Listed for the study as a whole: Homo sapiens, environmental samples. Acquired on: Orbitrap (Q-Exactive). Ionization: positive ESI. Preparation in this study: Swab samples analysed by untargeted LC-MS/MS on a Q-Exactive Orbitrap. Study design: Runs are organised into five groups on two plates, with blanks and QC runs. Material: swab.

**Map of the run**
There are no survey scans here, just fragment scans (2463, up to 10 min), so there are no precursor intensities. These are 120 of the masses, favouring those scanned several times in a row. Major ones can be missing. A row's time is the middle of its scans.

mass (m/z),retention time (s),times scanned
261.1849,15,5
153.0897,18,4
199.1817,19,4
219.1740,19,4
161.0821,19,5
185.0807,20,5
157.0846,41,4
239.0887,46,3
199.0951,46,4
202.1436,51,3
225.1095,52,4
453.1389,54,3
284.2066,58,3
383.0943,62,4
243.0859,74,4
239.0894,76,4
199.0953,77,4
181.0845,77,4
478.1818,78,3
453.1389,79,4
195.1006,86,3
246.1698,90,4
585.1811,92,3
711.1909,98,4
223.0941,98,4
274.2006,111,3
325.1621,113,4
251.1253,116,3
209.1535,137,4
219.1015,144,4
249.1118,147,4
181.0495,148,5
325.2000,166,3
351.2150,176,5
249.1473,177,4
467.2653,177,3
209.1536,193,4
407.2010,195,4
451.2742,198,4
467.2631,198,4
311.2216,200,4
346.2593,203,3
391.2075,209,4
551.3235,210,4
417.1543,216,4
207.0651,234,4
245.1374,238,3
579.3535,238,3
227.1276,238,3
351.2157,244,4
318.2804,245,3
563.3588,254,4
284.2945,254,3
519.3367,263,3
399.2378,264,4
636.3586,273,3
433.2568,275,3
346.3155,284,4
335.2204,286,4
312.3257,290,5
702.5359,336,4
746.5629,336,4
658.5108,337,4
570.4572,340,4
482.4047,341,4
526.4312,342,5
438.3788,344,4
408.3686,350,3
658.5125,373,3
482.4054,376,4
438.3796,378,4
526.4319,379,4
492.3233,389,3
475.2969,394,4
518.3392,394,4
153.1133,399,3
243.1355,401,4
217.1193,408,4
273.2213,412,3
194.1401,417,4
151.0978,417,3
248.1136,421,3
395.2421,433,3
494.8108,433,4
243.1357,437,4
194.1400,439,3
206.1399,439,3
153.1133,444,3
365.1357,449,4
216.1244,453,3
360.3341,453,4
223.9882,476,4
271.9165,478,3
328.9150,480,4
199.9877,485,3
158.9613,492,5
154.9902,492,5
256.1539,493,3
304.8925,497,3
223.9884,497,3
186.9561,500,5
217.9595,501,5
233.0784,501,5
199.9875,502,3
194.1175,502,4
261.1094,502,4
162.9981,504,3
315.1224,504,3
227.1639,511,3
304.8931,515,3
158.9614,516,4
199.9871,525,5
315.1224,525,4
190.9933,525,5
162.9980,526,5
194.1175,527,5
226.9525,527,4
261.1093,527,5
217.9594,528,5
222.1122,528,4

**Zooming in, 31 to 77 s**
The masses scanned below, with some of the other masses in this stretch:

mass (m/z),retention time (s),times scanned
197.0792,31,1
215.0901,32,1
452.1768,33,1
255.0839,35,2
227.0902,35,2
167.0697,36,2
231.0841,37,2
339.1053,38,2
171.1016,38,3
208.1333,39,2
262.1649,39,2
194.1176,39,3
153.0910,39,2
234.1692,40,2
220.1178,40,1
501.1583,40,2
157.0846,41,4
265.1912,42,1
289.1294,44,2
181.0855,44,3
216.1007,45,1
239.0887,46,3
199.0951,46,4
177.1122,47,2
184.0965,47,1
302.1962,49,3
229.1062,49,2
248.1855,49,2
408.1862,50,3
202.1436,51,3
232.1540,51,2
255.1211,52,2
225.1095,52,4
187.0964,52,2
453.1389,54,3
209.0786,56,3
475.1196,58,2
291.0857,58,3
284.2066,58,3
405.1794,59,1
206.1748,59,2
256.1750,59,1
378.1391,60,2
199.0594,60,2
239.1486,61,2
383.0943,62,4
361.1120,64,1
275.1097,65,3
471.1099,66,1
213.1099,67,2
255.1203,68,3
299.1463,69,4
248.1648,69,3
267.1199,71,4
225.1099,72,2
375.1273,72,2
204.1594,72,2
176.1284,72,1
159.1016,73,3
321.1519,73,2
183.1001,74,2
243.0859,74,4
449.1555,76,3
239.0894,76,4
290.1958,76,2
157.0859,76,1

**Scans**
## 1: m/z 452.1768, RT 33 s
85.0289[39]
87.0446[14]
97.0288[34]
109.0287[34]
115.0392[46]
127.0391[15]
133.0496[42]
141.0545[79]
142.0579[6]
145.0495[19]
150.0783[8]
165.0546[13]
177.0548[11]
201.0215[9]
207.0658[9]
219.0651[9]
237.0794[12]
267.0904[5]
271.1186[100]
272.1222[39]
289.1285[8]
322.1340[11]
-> Ion C18H30NO12+, likely [M+NH4]+ of C18H26O12; structure open.
Fragment ions: 85.0289: C4H5O2+; 87.0446: C4H7O2+; 97.0288: C5H5O2+; 109.0287: C6H5O2+; 115.0392: C5H7O3+; 127.0391: C6H7O3+; 133.0496: C5H9O4+; 141.0545: C7H9O3+; 145.0495: C6H9O4+; 165.0546: C9H9O3+; 177.0548: C10H9O3+; 207.0658: C11H11O4+; 219.0651: C12H11O4+; 237.0794: C15H11NO2+•; 271.1186: C13H19O6+; 289.1285: C13H21O7+

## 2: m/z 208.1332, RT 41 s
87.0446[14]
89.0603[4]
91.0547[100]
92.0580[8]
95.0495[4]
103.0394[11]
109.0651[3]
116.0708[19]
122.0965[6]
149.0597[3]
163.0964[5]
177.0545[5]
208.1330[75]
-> The ion is C12H18NO2+.
Fragment ions: 87.0446: C4H7O2+; 91.0547: C7H7+; 116.0708: C5H10NO2+; 122.0965: C8H12N+; 208.1330: C12H18NO2+ (precursor)

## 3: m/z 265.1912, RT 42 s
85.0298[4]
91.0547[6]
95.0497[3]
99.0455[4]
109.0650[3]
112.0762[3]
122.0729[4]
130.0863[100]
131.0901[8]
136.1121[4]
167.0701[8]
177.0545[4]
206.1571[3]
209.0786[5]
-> The ion is C15H25N2O2+.
Fragment ions: 91.0547: C7H7+; 130.0863: C6H12NO2+; 136.1121: C9H14N+

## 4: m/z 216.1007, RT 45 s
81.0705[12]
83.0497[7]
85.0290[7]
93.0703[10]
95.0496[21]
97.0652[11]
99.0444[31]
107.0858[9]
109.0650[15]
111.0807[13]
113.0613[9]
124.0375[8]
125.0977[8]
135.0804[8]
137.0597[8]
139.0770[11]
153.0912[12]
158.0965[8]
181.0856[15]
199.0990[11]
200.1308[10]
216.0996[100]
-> By mass alone: 158.0965 C11H12N+, 153.0912 C9H13O2+, 111.0807 C7H11O+, 109.0650 C7H9O+, 107.0858 C8H11+, 99.0444 C5H7O2+, 97.0652 C6H9O+, 95.0496 C6H7O+, 93.0703 C7H9+, 85.0290 C4H5O2+, 83.0497 C5H7O+, 81.0705 C6H9+. Formula: undetermined. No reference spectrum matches.

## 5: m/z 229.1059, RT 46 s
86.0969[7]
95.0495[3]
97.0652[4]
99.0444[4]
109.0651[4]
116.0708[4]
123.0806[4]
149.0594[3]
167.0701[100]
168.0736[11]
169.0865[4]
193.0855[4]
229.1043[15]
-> Ion C11H17O5+, likely [M+H]+ of C11H16O5; structure open.
Fragment ions: 97.0652: C6H9O+; 167.0701: C9H11O3+

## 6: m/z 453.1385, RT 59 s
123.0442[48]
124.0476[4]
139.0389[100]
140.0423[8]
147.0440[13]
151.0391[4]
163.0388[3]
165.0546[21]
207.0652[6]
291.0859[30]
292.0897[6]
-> [M+H]+ of C21H24O11; a weak lead is Catechin 7-O-glucopyranoside, OCC1OC(Oc2cc(O)c3c(c2)OC(c2ccc(O)c(O)c2)C(O)C3)C(O)C(O)C1O or something close to it. Class: Flavonoids.
Fragment ions: 123.0442: C7H7O2+; 139.0389: C7H7O3+; 147.0440: C9H7O2+; 165.0546: C9H9O3+; 207.0652: C11H11O4+; 291.0859: C15H15O6+

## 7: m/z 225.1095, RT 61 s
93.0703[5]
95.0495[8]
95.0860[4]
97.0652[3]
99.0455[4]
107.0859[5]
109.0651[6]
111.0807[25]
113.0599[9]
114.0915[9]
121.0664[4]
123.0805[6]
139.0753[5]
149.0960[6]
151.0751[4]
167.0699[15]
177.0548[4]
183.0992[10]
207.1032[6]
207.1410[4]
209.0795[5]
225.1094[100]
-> Ion formula probably C10H18NaO4+. A better scan would help confirm this.
Fragment ions: 93.0703: C7H9+; 95.0495: C6H7O+; 95.0860: C7H11+; 97.0652: C6H9O+; 107.0859: C8H11+; 109.0651: C7H9O+; 111.0807: C7H11O+; 113.0599: C6H9O2+; 139.0753: C8H11O2+; 151.0751: C9H11O2+; 183.0992: C8H16NaO3+; 209.0795: C9H14NaO4+; 225.1094: C10H18NaO4+ (precursor)

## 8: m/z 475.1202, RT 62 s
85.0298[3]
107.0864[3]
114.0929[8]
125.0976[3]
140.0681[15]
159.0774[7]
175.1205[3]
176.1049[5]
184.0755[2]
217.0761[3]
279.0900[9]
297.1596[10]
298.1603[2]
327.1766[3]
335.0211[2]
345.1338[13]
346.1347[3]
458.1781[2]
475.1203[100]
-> Comes out with scan 6, and together they fit one molecule, C21H24O11, as [M+H]+ there and [M+Na]+ here. That would make the ion C21H24NaO11+.

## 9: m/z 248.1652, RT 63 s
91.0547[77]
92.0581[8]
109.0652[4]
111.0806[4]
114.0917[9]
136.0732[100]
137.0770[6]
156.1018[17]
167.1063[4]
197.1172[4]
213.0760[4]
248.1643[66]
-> The ion is C15H22NO2+.

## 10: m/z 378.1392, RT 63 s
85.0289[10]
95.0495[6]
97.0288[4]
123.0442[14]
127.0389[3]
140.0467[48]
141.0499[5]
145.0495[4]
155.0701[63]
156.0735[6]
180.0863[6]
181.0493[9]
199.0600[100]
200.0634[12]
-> Glucosyringic acid, COc1cc(C(=O)O)cc(OC)c1OC1OC(CO)C(O)C(O)C1O or a close isomer (C15H20O10, [M+NH4]+). Class: Tannins.
Possible structures for C15H20O10 [M+NH4]+ (probability): Glucosyringic acid, COc1cc(C(=O)O)cc(OC)c1OC1OC(CO)C(O)C(O)C1O 0.40; Benzoic acid + 1O, 2MeO, O-Hex, COc1cc(C(=O)OC2OC(CO)C(O)C(O)C2O)cc(OC)c1O 0.12; something else 0.48
Fragment ions: 85.0289: C4H5O2+; 95.0495: C6H7O+; 123.0442: C7H7O2+; 140.0467: C7H8O3+•; 155.0701: C8H11O3+; 180.0863: C6H14NO5+; 181.0493: C9H9O4+; 199.0600: C9H11O5+

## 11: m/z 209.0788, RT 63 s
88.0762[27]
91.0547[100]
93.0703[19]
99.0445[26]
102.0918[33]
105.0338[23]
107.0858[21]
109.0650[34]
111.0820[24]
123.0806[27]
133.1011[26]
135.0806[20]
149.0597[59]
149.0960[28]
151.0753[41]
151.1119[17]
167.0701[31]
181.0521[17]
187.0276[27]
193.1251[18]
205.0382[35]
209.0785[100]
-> Ion C9H14NaO4+, likely [M+Na]+ of C9H14O4; structure open. A better scan would help confirm this.
Fragment ions: 91.0547: C7H7+; 93.0703: C7H9+; 99.0445: C5H7O2+; 105.0338: C7H5O+; 107.0858: C8H11+; 109.0650: C7H9O+; 149.0597: C9H9O2+; 151.0753: C9H11O2+; 167.0701: C9H11O3+; 209.0785: C9H14NaO4+ (precursor)

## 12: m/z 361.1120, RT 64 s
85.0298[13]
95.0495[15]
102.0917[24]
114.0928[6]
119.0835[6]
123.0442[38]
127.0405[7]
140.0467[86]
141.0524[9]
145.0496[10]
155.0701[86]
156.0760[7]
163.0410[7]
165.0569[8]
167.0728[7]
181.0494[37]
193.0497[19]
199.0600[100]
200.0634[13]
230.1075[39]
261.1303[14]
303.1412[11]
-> Elutes with scan 10, and the two masses fit one molecule, C15H20O10, as [M+NH4]+ there and [M+H]+ here. So this ion is probably C15H21O10+.
Fragment ions: 95.0495: C6H7O+; 123.0442: C7H7O2+; 140.0467: C7H8O3+•; 145.0496: C6H9O4+; 155.0701: C8H11O3+; 181.0494: C9H9O4+; 193.0497: C10H9O4+; 199.0600: C9H11O5+

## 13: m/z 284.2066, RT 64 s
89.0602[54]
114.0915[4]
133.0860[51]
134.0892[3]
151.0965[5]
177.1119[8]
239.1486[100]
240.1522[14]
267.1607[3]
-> [M+NH4]+ of C12H26O6; best candidate, uncertain: 3,6,9,12,15-Pentaoxaheptadecan-1-ol, CCOCCOCCOCCOCCOCCO. Class: Organooxygen compounds.
Possible structures for C12H26O6 [M+NH4]+ (probability): 3,6,9,12,15-Pentaoxaheptadecan-1-ol, CCOCCOCCOCCOCCOCCO 0.54; something else 0.46
Fragment ions: 89.0602: C4H9O2+; 133.0860: C6H13O3+; 151.0965: C6H15O4+; 239.1486: C10H23O6+

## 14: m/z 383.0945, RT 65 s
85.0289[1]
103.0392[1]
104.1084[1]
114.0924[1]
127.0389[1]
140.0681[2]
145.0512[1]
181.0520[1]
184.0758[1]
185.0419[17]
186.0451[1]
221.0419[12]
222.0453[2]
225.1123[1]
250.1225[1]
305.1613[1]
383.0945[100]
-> Elutes with scan 10, and together they fit one molecule, C15H20O10, as [M+NH4]+ there and [M+Na]+ here. Without that clue: [M+Na]+ of C15H20O10; probably Benzoic acid + 1O, 2MeO, O-Hex, COc1cc(C(=O)OC2OC(CO)C(O)C(O)C2O)cc(OC)c1O or a near isomer. Class: Tannins.
Possible structures for C15H20O10 [M+Na]+ (probability): Benzoic acid + 1O, 2MeO, O-Hex, COc1cc(C(=O)OC2OC(CO)C(O)C(O)C2O)cc(OC)c1O 0.13; Glucosyringic acid, COc1cc(C(=O)O)cc(OC)c1OC1OC(CO)C(O)C(O)C1O 0.04; something else 0.83
Fragment ions: 85.0289: C4H5O2+; 103.0392: C4H7O3+; 127.0389: C6H7O3+; 185.0419: C6H10NaO5+; 221.0419: C9H10NaO5+; 225.1123: C12H17O4+; 383.0945: C15H20NaO10+ (precursor)

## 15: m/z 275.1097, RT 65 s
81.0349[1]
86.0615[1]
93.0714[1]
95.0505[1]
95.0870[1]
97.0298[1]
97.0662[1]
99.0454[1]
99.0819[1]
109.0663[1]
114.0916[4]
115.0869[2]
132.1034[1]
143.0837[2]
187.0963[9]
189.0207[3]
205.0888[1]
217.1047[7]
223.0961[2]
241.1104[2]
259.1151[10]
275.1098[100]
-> Ion formula probably C10H20NaO7+. A better scan would help confirm this.

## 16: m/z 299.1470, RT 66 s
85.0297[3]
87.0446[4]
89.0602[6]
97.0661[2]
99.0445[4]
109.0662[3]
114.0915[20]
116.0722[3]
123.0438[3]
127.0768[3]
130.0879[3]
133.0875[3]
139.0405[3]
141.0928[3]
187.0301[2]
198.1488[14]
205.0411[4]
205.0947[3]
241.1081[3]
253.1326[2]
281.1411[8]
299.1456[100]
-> Ion formula probably C13H24NaO6+. A better scan would help confirm this.

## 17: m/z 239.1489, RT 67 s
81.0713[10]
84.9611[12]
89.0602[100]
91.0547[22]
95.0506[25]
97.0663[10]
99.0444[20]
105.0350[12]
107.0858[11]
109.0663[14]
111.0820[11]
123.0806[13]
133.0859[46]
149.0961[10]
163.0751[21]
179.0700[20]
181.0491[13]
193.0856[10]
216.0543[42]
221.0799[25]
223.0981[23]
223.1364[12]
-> Ion formula probably C10H23O6+. Possibly formed in the source.

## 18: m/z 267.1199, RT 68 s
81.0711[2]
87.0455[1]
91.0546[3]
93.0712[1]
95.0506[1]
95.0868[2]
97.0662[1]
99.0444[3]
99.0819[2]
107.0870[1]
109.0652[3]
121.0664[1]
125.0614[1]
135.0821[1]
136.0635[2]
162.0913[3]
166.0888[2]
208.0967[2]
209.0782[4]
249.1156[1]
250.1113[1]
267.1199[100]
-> Ion formula probably C12H20NaO5+. A better scan would help confirm this.

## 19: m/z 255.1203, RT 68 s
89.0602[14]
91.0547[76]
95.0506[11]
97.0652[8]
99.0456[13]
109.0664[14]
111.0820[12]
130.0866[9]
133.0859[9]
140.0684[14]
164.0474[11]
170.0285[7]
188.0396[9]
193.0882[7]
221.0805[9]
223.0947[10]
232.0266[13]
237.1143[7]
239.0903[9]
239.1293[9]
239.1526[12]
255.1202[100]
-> Ion formula probably C11H20NaO5+.

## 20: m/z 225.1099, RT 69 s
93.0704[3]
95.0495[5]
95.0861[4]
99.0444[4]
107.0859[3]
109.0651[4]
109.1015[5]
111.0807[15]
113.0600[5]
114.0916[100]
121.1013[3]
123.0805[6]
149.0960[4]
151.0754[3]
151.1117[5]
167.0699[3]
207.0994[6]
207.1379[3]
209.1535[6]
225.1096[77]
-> Ion formula probably C10H18NaO4+. Some main peaks are unassigned, so the spectrum may be mixed.

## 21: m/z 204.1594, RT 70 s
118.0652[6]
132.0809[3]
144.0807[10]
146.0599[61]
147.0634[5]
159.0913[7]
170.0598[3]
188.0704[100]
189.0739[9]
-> Ion formula probably C10H22NO3+. A better scan would help confirm this. Some main peaks are unassigned, so the spectrum may be mixed.

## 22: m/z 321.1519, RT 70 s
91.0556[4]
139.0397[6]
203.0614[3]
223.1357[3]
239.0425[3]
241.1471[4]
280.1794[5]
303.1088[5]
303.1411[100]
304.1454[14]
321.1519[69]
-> Mass differences fit H2O to 303.1411. Formula candidates: C18H25O3S+ 0.21. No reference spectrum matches.

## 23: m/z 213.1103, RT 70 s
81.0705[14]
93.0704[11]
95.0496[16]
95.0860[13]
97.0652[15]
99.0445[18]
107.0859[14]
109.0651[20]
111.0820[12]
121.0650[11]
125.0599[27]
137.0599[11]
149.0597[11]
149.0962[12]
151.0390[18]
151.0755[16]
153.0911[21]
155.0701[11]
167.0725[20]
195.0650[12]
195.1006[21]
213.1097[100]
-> Ion formula probably C9H18NaO4+. This spectrum alone may not be enough to confirm it.

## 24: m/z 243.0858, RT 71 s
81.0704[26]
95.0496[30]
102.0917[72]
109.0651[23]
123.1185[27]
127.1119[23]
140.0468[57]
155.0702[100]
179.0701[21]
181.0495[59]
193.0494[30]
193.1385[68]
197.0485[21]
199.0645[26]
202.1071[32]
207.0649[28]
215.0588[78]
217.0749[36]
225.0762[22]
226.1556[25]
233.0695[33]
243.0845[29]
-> Ion C11H15O6+, likely [M+H]+ of C11H14O6; structure open. Class: Organooxygen compounds. A better scan would help confirm this.
Possible structures for C11H14O6 [M+H]+ (probability): 2,3-dihydroxy-1-(4-hydroxy-3,5-dimethoxyphenyl)propan-1-one, COc1cc(C(=O)C(O)CO)cc(OC)c1O 0.39; methyl 2-hydroxy-2-(4-hydroxy-3,5-dimethoxyphenyl)acetate, COC(=O)C(O)c1cc(OC)c(O)c(OC)c1 0.03; something else 0.58
Fragment ions: 81.0704: C6H9+; 95.0496: C6H7O+; 109.0651: C7H9O+; 127.1119: C8H15O+; 140.0468: C7H8O3+•; 155.0702: C8H11O3+; 179.0701: C10H11O3+; 181.0495: C9H9O4+; 193.0494: C10H9O4+; 207.0649: C11H11O4+; 225.0762: C11H13O5+; 243.0845: C11H15O6+ (precursor)

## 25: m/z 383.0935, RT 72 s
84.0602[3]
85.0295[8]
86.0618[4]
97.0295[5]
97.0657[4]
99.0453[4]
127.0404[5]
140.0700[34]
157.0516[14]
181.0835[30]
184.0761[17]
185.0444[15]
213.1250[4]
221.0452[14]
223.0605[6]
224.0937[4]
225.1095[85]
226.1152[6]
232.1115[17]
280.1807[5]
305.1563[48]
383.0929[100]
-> Appears at about the same time as scan 10, and together they fit one molecule, C15H20O10, as [M+NH4]+ there and [M+Na]+ here. The ion is then C15H20NaO10+.

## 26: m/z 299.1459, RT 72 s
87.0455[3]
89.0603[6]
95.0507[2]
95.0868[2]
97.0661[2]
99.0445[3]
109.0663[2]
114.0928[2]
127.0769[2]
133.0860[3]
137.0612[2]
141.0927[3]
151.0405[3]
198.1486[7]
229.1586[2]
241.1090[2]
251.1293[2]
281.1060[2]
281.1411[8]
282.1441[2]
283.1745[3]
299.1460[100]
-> The ion is C13H24NaO6+. A better scan would help confirm this.

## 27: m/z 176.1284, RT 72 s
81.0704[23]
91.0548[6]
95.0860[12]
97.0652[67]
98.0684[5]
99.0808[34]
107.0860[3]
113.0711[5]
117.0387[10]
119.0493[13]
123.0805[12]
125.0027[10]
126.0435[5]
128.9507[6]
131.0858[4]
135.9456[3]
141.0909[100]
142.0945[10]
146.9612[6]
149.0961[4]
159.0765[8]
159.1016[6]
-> Ion C8H18NO3+, likely [M+NH4]+ of C8H14O3; structure open.
Possible structures for C8H14O3 [M+NH4]+ (probability): 5-ethyl-5-[(1R)-1-hydroxyethyl]oxolan-2-one, CCC1(C(C)O)CCC(=O)O1 0.05; 4-ethyl-5-oxohexanoic acid, CCC(CCC(=O)O)C(C)=O 0.05; 6-(1-hydroxyethyl)-5-methyloxan-2-one, CC(O)C1OC(=O)CCC1C 0.04; something else 0.86
Fragment ions: 81.0704: C6H9+; 91.0548: C7H7+; 95.0860: C7H11+; 97.0652: C6H9O+; 99.0808: C6H11O+; 141.0909: C8H13O2+; 159.1016: C8H15O3+

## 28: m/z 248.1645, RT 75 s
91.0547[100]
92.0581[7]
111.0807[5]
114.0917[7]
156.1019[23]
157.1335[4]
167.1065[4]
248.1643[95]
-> The ion is C15H22NO2+.
Fragment ions: 91.0547: C7H7+; 111.0807: C7H11O+; 114.0917: C6H12NO+; 156.1019: C8H14NO2+; 167.1065: C10H15O2+; 248.1643: C15H22NO2+ (precursor)

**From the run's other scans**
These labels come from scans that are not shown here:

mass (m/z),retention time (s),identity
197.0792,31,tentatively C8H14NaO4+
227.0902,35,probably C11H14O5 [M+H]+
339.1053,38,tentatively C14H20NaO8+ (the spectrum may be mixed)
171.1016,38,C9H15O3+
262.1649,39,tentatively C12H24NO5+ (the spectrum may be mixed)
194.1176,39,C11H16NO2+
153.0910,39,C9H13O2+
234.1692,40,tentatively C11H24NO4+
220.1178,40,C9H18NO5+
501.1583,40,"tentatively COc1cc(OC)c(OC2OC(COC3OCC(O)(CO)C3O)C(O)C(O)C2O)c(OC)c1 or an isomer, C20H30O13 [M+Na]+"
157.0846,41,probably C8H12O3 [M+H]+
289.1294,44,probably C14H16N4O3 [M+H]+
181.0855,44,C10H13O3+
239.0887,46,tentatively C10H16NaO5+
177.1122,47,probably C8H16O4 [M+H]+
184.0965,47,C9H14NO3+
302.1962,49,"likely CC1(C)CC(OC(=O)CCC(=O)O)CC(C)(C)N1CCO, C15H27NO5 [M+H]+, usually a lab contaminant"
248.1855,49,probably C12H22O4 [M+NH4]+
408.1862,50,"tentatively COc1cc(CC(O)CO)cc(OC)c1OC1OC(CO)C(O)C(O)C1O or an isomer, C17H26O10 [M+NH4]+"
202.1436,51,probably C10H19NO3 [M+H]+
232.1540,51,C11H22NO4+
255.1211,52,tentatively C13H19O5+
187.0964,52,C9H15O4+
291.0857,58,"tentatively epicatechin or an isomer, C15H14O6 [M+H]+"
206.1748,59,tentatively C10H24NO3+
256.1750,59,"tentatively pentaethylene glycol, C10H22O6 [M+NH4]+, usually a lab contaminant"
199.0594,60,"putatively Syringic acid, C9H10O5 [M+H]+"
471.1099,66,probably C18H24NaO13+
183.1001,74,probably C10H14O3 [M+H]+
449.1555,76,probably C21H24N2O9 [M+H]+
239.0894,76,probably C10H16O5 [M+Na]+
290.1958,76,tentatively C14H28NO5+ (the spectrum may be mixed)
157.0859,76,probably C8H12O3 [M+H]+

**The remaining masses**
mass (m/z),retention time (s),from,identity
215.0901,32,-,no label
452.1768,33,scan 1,probably C18H26O12 [M+NH4]+
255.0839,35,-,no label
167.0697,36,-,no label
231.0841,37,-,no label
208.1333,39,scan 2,C12H18NO2+
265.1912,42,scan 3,C15H25N2O2+
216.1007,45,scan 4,no label
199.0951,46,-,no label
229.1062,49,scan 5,probably C11H16O5 [M+H]+
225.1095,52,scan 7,tentatively C10H18NaO4+
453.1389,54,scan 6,"tentatively Catechin 7-O-glucopyranoside or an isomer, C21H24O11 [M+H]+"
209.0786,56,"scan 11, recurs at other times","probably C9H14O4 [M+Na]+ (perhaps background, or a peak's tail)"
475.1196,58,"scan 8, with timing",probably [M+Na]+ of the molecule that gives 453.1389 (tentatively Catechin 7-O-glucopyranoside or an isomer)
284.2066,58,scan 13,"tentatively 3,6,9,12,15-Pentaoxaheptadecan-1-ol, C12H26O6 [M+NH4]+, usually a lab contaminant"
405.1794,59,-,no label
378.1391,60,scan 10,"Glucosyringic acid or an isomer, C15H20O10 [M+NH4]+"
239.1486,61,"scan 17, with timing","probably [M+H]+ of the molecule that gives 256.1750 (tentatively pentaethylene glycol), usually a lab contaminant"
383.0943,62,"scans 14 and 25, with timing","likely Benzoic acid + 1O, 2MeO, O-Hex or an isomer, C15H20O10 [M+Na]+, though it may just be [M+Na]+ of the molecule that gives 378.1391 (Glucosyringic acid or an isomer)"
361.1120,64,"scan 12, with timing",probably [M+H]+ of the molecule that gives 378.1391 (Glucosyringic acid or an isomer)
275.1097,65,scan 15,tentatively C10H20NaO7+
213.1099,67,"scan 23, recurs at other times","tentatively C9H18NaO4+ (perhaps background, or a peak's tail)"
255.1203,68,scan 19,tentatively C11H20NaO5+
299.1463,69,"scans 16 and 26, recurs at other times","tentatively C13H24NaO6+ (perhaps background, or a peak's tail)"
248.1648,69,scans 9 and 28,probably C15H22NO2+
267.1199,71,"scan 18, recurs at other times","tentatively C12H20NaO5+ (perhaps background, or a peak's tail)"
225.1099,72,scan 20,tentatively C10H18NaO4+ (the spectrum may be mixed)
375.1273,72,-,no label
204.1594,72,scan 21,tentatively C10H22NO3+ (the spectrum may be mixed)
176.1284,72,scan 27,probably C8H14O3 [M+NH4]+
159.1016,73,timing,probably [M+H]+ of the molecule that gives 176.1284 (C8H14O3)
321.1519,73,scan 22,no label
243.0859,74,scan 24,probably C11H14O6 [M+H]+

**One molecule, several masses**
- At 54 s, 2 masses probably come from one molecule, tentatively Catechin 7-O-glucopyranoside or an isomer (C21H24O11): 453.1389 [M+H]+ and 475.1196 [M+Na]+.
- At 59 s, 2 masses probably come from one molecule, tentatively pentaethylene glycol (C10H22O6), usually a lab contaminant: 256.1750 [M+NH4]+ and 239.1486 [M+H]+.
- At 60 s, 2 masses probably come from one molecule, Glucosyringic acid or an isomer (C15H20O10): 378.1391 [M+NH4]+ and 361.1120 [M+H]+.
- At 72 s, 2 masses probably come from one molecule, C8H14O3: 176.1284 [M+NH4]+ and 159.1016 [M+H]+.